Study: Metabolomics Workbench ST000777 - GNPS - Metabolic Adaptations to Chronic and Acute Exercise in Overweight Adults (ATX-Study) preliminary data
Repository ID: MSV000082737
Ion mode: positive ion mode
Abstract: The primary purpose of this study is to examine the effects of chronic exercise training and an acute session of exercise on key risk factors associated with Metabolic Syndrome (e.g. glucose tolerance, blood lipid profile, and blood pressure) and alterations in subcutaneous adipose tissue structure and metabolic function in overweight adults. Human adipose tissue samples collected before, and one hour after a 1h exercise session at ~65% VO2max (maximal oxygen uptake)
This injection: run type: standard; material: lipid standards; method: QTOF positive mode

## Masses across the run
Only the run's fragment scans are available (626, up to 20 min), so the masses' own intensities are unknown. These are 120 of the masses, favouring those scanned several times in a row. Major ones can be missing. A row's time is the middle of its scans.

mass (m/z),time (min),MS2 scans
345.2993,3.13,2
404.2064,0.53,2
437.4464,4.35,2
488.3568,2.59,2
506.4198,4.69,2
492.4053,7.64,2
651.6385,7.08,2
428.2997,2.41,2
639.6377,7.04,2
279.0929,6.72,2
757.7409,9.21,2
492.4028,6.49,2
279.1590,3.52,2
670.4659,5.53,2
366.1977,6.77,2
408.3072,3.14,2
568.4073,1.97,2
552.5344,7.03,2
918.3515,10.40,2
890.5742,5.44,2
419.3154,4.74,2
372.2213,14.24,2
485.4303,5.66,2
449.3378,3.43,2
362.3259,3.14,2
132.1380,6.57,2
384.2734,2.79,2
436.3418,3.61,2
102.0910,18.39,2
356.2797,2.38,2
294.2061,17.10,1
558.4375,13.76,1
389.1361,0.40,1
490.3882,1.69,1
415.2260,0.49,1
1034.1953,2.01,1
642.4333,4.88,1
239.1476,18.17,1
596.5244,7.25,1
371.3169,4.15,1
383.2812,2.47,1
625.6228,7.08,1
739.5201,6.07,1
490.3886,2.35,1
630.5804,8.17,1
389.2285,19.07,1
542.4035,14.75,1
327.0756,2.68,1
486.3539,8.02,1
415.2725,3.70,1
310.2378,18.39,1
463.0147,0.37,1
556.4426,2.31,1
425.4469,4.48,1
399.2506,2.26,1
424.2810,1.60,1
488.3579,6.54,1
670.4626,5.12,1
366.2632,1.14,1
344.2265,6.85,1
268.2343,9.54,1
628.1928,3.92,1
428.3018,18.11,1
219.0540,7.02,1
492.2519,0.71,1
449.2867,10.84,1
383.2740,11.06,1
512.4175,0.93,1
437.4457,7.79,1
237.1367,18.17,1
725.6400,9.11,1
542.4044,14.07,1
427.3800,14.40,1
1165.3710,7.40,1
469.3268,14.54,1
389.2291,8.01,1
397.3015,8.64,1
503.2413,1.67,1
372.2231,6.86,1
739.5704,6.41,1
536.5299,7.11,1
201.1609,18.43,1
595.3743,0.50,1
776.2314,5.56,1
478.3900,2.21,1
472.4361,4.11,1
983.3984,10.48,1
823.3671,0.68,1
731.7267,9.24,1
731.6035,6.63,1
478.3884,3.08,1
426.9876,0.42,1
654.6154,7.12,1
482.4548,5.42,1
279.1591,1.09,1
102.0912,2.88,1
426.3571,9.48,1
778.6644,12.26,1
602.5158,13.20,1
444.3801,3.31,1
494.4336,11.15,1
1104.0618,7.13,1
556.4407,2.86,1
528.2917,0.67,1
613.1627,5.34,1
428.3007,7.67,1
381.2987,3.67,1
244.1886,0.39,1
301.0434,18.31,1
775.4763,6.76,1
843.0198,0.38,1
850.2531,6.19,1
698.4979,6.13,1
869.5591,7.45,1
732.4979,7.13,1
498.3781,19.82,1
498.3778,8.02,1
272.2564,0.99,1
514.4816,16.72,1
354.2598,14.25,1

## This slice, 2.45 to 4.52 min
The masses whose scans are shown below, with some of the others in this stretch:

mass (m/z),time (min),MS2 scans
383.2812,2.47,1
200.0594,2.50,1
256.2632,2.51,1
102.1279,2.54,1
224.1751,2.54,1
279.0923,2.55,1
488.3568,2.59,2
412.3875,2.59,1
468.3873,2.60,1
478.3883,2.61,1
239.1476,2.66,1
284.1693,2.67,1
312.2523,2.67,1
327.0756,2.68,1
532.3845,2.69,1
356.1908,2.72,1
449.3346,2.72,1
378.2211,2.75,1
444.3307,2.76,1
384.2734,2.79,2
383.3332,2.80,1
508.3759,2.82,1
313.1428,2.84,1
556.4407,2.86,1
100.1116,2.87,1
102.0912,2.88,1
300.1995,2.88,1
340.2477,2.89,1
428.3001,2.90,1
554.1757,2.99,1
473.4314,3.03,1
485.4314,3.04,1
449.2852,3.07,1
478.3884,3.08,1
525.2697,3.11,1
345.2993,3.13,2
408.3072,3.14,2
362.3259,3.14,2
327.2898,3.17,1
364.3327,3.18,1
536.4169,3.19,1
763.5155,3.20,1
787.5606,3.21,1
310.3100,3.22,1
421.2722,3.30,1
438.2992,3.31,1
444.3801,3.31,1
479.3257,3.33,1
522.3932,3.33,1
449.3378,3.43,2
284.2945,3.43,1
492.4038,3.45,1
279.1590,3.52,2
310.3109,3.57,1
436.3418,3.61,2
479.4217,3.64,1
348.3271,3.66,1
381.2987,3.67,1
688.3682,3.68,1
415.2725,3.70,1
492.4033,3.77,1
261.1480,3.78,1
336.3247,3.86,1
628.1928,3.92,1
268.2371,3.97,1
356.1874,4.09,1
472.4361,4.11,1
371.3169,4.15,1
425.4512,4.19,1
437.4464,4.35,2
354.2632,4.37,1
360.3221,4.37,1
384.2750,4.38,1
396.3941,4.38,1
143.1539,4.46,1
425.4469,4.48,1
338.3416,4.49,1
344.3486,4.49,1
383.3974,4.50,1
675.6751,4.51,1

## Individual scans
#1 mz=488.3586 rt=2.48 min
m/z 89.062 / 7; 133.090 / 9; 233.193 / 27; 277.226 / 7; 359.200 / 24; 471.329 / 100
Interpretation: Ranked ion formulas (unconfirmed): C26H50NO7+ 0.45.

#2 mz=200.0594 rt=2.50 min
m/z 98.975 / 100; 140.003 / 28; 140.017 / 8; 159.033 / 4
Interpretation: Probably not a sample metabolite as such: calcium adduct ion, CaC7H14NO3+.

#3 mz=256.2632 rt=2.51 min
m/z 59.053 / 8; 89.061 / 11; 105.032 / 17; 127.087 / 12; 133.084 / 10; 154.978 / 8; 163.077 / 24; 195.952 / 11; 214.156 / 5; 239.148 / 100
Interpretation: Best ion formula, uncertain: C16H34NO+. The call may need more than this one scan. Much of the strong signal is not assigned to this ion.

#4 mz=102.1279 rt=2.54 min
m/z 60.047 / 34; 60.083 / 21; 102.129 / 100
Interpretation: Best ion formula, uncertain: C6H16N+.

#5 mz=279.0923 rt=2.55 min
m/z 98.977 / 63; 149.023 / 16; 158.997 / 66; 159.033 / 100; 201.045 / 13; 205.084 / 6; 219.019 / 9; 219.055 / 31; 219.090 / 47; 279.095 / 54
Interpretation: Likely metal adduct ion.

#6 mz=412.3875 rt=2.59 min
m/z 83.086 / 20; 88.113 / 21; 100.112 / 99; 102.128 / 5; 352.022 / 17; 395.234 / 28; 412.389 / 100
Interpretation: Fragments with one fitting formula: 102.128 C6H16N+, 100.112 C6H14N+, 88.113 C5H14N+, 83.086 C6H11+. Ranked ion formulas (unconfirmed): C24H50N3O2+ 0.41.

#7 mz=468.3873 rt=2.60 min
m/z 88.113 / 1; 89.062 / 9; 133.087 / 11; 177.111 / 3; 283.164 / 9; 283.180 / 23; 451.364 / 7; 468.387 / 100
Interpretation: Ion C24H54NO7+, likely [M+NH4]+ of C24H50O7; structure open.

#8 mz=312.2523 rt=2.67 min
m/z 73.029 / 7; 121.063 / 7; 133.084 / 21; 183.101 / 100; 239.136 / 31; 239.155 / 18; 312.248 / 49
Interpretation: Likely NP-40, CC(C)(C)CC(C)(C)c1ccc(OCCOCCO)cc1 (C18H30O3, [M+NH4]+). Likely class: Benzene and substituted derivatives.
Chance of each structure for C18H30O3 [M+NH4]+: NP-40, CC(C)(C)CC(C)(C)c1ccc(OCCOCCO)cc1: 77% | none of these: 23%
Peak formulas, by exact mass: 73.029: C3H5O2+ | 183.101: C10H15O3+ from *c1ccc(OCCOCCO)cc1

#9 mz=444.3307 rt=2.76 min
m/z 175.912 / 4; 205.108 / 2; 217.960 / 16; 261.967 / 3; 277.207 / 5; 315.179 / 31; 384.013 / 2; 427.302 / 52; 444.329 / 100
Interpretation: Best ion formula, uncertain: C24H46NO6+. This scan alone may not settle the call.

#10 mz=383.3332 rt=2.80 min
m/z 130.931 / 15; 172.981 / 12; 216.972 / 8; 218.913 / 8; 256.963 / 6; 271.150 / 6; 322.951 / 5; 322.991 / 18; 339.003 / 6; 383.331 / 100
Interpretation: Not annotated.

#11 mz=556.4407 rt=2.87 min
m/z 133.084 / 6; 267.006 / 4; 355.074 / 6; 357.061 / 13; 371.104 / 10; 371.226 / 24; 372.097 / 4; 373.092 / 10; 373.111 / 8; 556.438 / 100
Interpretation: Tentatively Octaethylene glycol monododecyl ether, CCCCCCCCCCCCOCCOCCOCCOCCOCCOCCOCCOCCO or a related isomer (C28H58O9, [M+NH4]+).

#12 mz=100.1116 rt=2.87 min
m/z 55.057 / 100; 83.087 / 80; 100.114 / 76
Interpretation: Ion formula C6H14N+; adduct and structure open.

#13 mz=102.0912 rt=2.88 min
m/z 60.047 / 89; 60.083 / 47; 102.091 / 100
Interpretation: Best ion formula, uncertain: C5H12NO+.

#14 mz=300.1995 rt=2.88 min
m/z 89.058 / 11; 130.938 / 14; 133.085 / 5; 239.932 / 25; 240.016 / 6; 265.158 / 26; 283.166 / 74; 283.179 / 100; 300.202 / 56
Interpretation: Ion formula C12H30NO7+; adduct and structure open. This scan alone may not settle the call. Much of the strong signal is not assigned to this ion.

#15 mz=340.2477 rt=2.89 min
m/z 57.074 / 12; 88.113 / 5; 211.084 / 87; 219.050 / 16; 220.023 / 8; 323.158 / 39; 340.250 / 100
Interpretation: Best ion formula, uncertain: C19H34NO4+.

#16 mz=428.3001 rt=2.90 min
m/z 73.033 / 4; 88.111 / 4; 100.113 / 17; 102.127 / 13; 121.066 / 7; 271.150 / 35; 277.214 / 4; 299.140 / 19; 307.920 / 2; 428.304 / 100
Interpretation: Fragments with one fitting formula: 121.066 C8H9O+, 102.127 C6H16N+, 100.113 C6H14N+.

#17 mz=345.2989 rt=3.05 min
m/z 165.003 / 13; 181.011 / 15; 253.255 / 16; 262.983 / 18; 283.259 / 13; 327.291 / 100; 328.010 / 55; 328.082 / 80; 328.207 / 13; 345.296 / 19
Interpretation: Tentatively the lipid MG 17:0 (C20H40O4, [M+H]+). Much of the strong signal is not assigned to this ion.

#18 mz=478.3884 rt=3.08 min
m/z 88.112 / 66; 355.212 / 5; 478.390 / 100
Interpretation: Best ion formula, uncertain: C29H52NO4+. This scan alone may not settle the call.
Peak formulas, by exact mass: 88.112: C5H14N+ | 478.390: C29H52NO4+ precursor

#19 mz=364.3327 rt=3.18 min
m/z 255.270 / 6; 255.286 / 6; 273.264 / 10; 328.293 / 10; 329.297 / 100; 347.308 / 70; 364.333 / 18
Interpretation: Best ion formula, uncertain: C20H44NO4+. What was isolated is the M+2 isotope of that ion.

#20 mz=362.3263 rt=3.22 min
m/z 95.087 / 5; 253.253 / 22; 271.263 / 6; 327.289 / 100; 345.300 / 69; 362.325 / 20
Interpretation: Elutes with scan 17, and together they fit one molecule, C20H40O4, as [M+H]+ there and [M+NH4]+ here. Probably MG 17:0, C20H40O4, as [M+NH4]+.
Peak formulas, by exact mass: 253.253: C17H33O+ | 271.263: C17H35O2+ (loss of C3H9NO2) | 327.289: C20H39O3+ (loss of H2O + NH3) | 345.300: C20H41O4+ (loss of NH3) | 362.325: C20H44NO4+ precursor

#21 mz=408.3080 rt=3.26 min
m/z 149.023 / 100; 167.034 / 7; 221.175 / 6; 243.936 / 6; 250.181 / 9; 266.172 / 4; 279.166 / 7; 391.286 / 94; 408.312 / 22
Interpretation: Ion C24H42NO4+, likely [M+NH4]+ of C24H38O4; structure open.
Peak formulas, by exact mass: 149.023: C8H5O3+ | 167.034: C8H7O4+ | 221.175: C11H25O4+ | 250.181: C15H24NO2+ | 391.286: C24H39O4+ (loss of NH3) | 408.312: C24H42NO4+ precursor

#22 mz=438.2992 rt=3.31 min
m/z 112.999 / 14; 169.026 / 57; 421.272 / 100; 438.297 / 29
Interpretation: Neutral losses: NH3 to 421.272. Ranked ion formulas (unconfirmed): C21H45NO6P+ 0.26.

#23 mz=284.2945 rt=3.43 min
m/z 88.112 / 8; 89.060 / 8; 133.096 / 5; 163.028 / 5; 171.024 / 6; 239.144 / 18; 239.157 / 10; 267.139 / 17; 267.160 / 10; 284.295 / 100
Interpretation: Best ion formula, uncertain: C18H38NO+.

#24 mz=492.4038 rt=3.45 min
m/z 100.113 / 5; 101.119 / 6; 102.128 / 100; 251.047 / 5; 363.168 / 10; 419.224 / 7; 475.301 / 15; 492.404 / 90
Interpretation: Best ion formula, uncertain: C30H54NO4+. The call may need more than this one scan.

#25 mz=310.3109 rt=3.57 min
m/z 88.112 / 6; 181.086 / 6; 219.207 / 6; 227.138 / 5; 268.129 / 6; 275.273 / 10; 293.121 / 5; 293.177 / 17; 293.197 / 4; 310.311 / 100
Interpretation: Neutral losses: H2O + NH3 to 275.273. Fragments with one fitting formula: 88.112 C5H14N+.

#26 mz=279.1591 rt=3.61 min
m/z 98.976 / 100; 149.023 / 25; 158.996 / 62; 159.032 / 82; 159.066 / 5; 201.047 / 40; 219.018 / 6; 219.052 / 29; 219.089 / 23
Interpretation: Probably not a sample metabolite as such: calcium adduct ion, CaC10H27N2O4+.

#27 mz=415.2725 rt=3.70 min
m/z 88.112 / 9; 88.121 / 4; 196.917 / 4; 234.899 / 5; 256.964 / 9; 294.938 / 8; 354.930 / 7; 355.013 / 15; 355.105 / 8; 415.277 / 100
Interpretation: Fragments with one fitting formula: 88.112 C5H14N+.

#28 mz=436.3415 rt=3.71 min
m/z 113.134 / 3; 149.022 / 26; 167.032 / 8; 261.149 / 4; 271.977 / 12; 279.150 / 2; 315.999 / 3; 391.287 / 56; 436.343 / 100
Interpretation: Best ion formula, uncertain: C26H46NO4+. The call may need more than this one scan.
Peak formulas, by exact mass: 391.287: C24H39O4+ (loss of C2H7N) | 436.343: C26H46NO4+ precursor

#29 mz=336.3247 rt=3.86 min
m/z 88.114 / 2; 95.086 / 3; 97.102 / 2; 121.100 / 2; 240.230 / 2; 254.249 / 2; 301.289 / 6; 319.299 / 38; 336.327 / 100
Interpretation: Ion formula C22H42NO+; adduct and structure open.
Peak formulas, by exact mass: 95.086: C7H11+ | 97.102: C7H13+ | 254.249: C16H32NO+ (loss of C6H10) | 301.289: C22H37+ (loss of H2O + NH3) | 319.299: C22H39O+ (loss of NH3) | 336.327: C22H42NO+ precursor

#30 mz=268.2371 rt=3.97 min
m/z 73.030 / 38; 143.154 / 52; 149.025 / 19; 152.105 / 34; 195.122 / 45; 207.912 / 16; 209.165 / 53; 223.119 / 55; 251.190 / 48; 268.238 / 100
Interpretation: Neutral losses: C3H9N to 209.165. Fragments with one fitting formula: 143.154 C8H19N2+.

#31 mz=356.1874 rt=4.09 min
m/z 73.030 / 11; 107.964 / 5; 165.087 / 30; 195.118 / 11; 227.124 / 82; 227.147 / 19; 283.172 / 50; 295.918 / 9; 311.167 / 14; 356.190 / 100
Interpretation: Neutral losses: CH3NO to 311.167, C5H7NO3 to 227.147.

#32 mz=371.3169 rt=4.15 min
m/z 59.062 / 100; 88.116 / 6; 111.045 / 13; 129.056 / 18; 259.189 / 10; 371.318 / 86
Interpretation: Best ion formula, uncertain: C22H43O4+. This scan alone may not settle the call.

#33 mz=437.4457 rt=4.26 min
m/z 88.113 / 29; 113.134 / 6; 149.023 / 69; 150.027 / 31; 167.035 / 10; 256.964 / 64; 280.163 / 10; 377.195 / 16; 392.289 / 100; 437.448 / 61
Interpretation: Fragments with one fitting formula: 113.134 C8H17+, 88.113 C5H14N+.

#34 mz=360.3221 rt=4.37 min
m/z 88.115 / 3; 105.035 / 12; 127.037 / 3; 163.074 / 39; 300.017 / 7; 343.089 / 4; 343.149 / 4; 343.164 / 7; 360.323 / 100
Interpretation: Best ion formula, uncertain: C22H43NNaO+. This ion alone may not settle the call.

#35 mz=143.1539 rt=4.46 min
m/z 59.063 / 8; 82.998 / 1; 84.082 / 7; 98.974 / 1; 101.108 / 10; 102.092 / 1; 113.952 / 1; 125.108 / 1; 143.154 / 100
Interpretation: Ion C8H19N2+, likely [M+H]+ of C8H18N2; structure open.
Chance of each structure for C8H18N2 [M+H]+: N,N'-di(propan-2-yl)ethene-1,2-diamine, CC(C)NC=CNC(C)C: 6% | N,N'-di(propan-2-yl)ethanimidamide, CC(=NC(C)C)NC(C)C: 6% | none of these: 88%
Peak formulas, by exact mass: 84.082: C5H10N+ (loss of C3H9N) | 101.108: C5H13N2+ (loss of C3H6) | 143.154: C8H19N2+ precursor

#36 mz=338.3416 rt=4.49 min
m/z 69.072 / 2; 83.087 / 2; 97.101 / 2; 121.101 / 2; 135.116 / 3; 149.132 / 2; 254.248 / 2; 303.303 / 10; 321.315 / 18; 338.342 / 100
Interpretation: Ion formula C22H44NO+; adduct and structure open. Likely class: Fatty Acyls.
Peak formulas, by exact mass: 97.101: C7H13+ | 121.101: C9H13+ | 135.116: C10H15+ | 149.132: C11H17+ | 254.248: C16H32NO+ (loss of C6H12) | 303.303: C22H39+ (loss of H2O + NH3) | 321.315: C22H41O+ (loss of NH3) | 338.342: C22H44NO+ precursor

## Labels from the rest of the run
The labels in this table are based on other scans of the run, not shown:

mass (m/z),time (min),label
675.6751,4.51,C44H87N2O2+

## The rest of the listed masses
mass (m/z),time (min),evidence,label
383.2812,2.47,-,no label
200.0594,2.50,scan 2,probably a calcium adduct ion
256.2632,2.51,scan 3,tentatively C16H34NO+ (the spectrum may be mixed)
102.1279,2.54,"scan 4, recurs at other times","tentatively C6H16N+ (perhaps background, or a peak's tail)"
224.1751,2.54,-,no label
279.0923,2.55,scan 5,probably a metal adduct ion
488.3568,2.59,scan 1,no label
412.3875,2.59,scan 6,no label
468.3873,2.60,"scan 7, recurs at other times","probably C24H50O7 [M+NH4]+ (perhaps background, or a peak's tail)"
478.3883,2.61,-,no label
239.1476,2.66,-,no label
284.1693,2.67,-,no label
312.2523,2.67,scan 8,"likely NP-40, C18H30O3 [M+NH4]+, usually a lab contaminant"
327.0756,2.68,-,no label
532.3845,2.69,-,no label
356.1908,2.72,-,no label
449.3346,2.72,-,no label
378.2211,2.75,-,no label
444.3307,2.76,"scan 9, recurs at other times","tentatively C24H46NO6+ (perhaps background, or a peak's tail)"
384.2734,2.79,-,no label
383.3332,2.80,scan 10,no label
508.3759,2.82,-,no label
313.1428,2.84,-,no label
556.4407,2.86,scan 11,"tentatively Octaethylene glycol monododecyl ether or an isomer, C28H58O9 [M+NH4]+, usually a lab contaminant"
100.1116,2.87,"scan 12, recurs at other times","probably C6H14N+ (perhaps background, or a peak's tail)"
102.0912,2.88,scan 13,tentatively C5H12NO+
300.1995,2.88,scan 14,probably C12H30NO7+ (the spectrum may be mixed)
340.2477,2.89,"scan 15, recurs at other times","tentatively C19H34NO4+ (perhaps background, or a peak's tail)"
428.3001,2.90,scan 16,no label
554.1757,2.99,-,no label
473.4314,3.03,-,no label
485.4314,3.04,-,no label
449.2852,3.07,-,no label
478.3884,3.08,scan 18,tentatively C29H52NO4+
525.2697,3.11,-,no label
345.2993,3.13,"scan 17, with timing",probably [M+H]+ of the molecule that gives 362.3259 (likely MG 17:0)
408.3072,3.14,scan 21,probably C24H38O4 [M+NH4]+
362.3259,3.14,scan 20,"likely MG 17:0, C20H40O4 [M+NH4]+"
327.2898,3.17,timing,probably [M+H-H2O]+ of the molecule that gives 362.3259 (likely MG 17:0)
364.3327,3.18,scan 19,perhaps an isotope peak of C20H44NO4+
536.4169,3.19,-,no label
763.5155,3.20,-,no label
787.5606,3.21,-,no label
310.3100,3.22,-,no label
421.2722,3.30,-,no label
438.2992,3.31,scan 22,no label
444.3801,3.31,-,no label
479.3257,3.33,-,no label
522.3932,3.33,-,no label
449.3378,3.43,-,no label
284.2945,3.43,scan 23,tentatively C18H38NO+
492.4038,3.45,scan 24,tentatively C30H54NO4+
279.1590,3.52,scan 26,probably a calcium adduct ion
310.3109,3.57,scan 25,no label
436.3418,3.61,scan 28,tentatively C26H46NO4+
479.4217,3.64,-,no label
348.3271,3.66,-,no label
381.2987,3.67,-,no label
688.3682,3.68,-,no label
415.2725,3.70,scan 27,no label
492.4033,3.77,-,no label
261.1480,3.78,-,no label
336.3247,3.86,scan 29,C22H42NO+
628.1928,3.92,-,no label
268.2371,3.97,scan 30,no label
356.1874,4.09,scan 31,no label
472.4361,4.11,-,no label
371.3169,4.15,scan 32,tentatively C22H43O4+
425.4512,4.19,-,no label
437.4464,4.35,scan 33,no label
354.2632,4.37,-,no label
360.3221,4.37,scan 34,tentatively C22H43NNaO+
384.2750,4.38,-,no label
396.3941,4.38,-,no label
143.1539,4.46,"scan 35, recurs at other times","probably C8H18N2 [M+H]+ (perhaps background, or a peak's tail)"
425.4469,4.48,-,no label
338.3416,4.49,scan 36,C22H44NO+
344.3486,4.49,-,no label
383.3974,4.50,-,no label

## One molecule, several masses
- At 3.14 min, 3 masses probably come from one molecule, likely MG 17:0 (C20H40O4): 362.3259 [M+NH4]+, 345.2993 [M+H]+ and 327.2898 [M+H-H2O]+.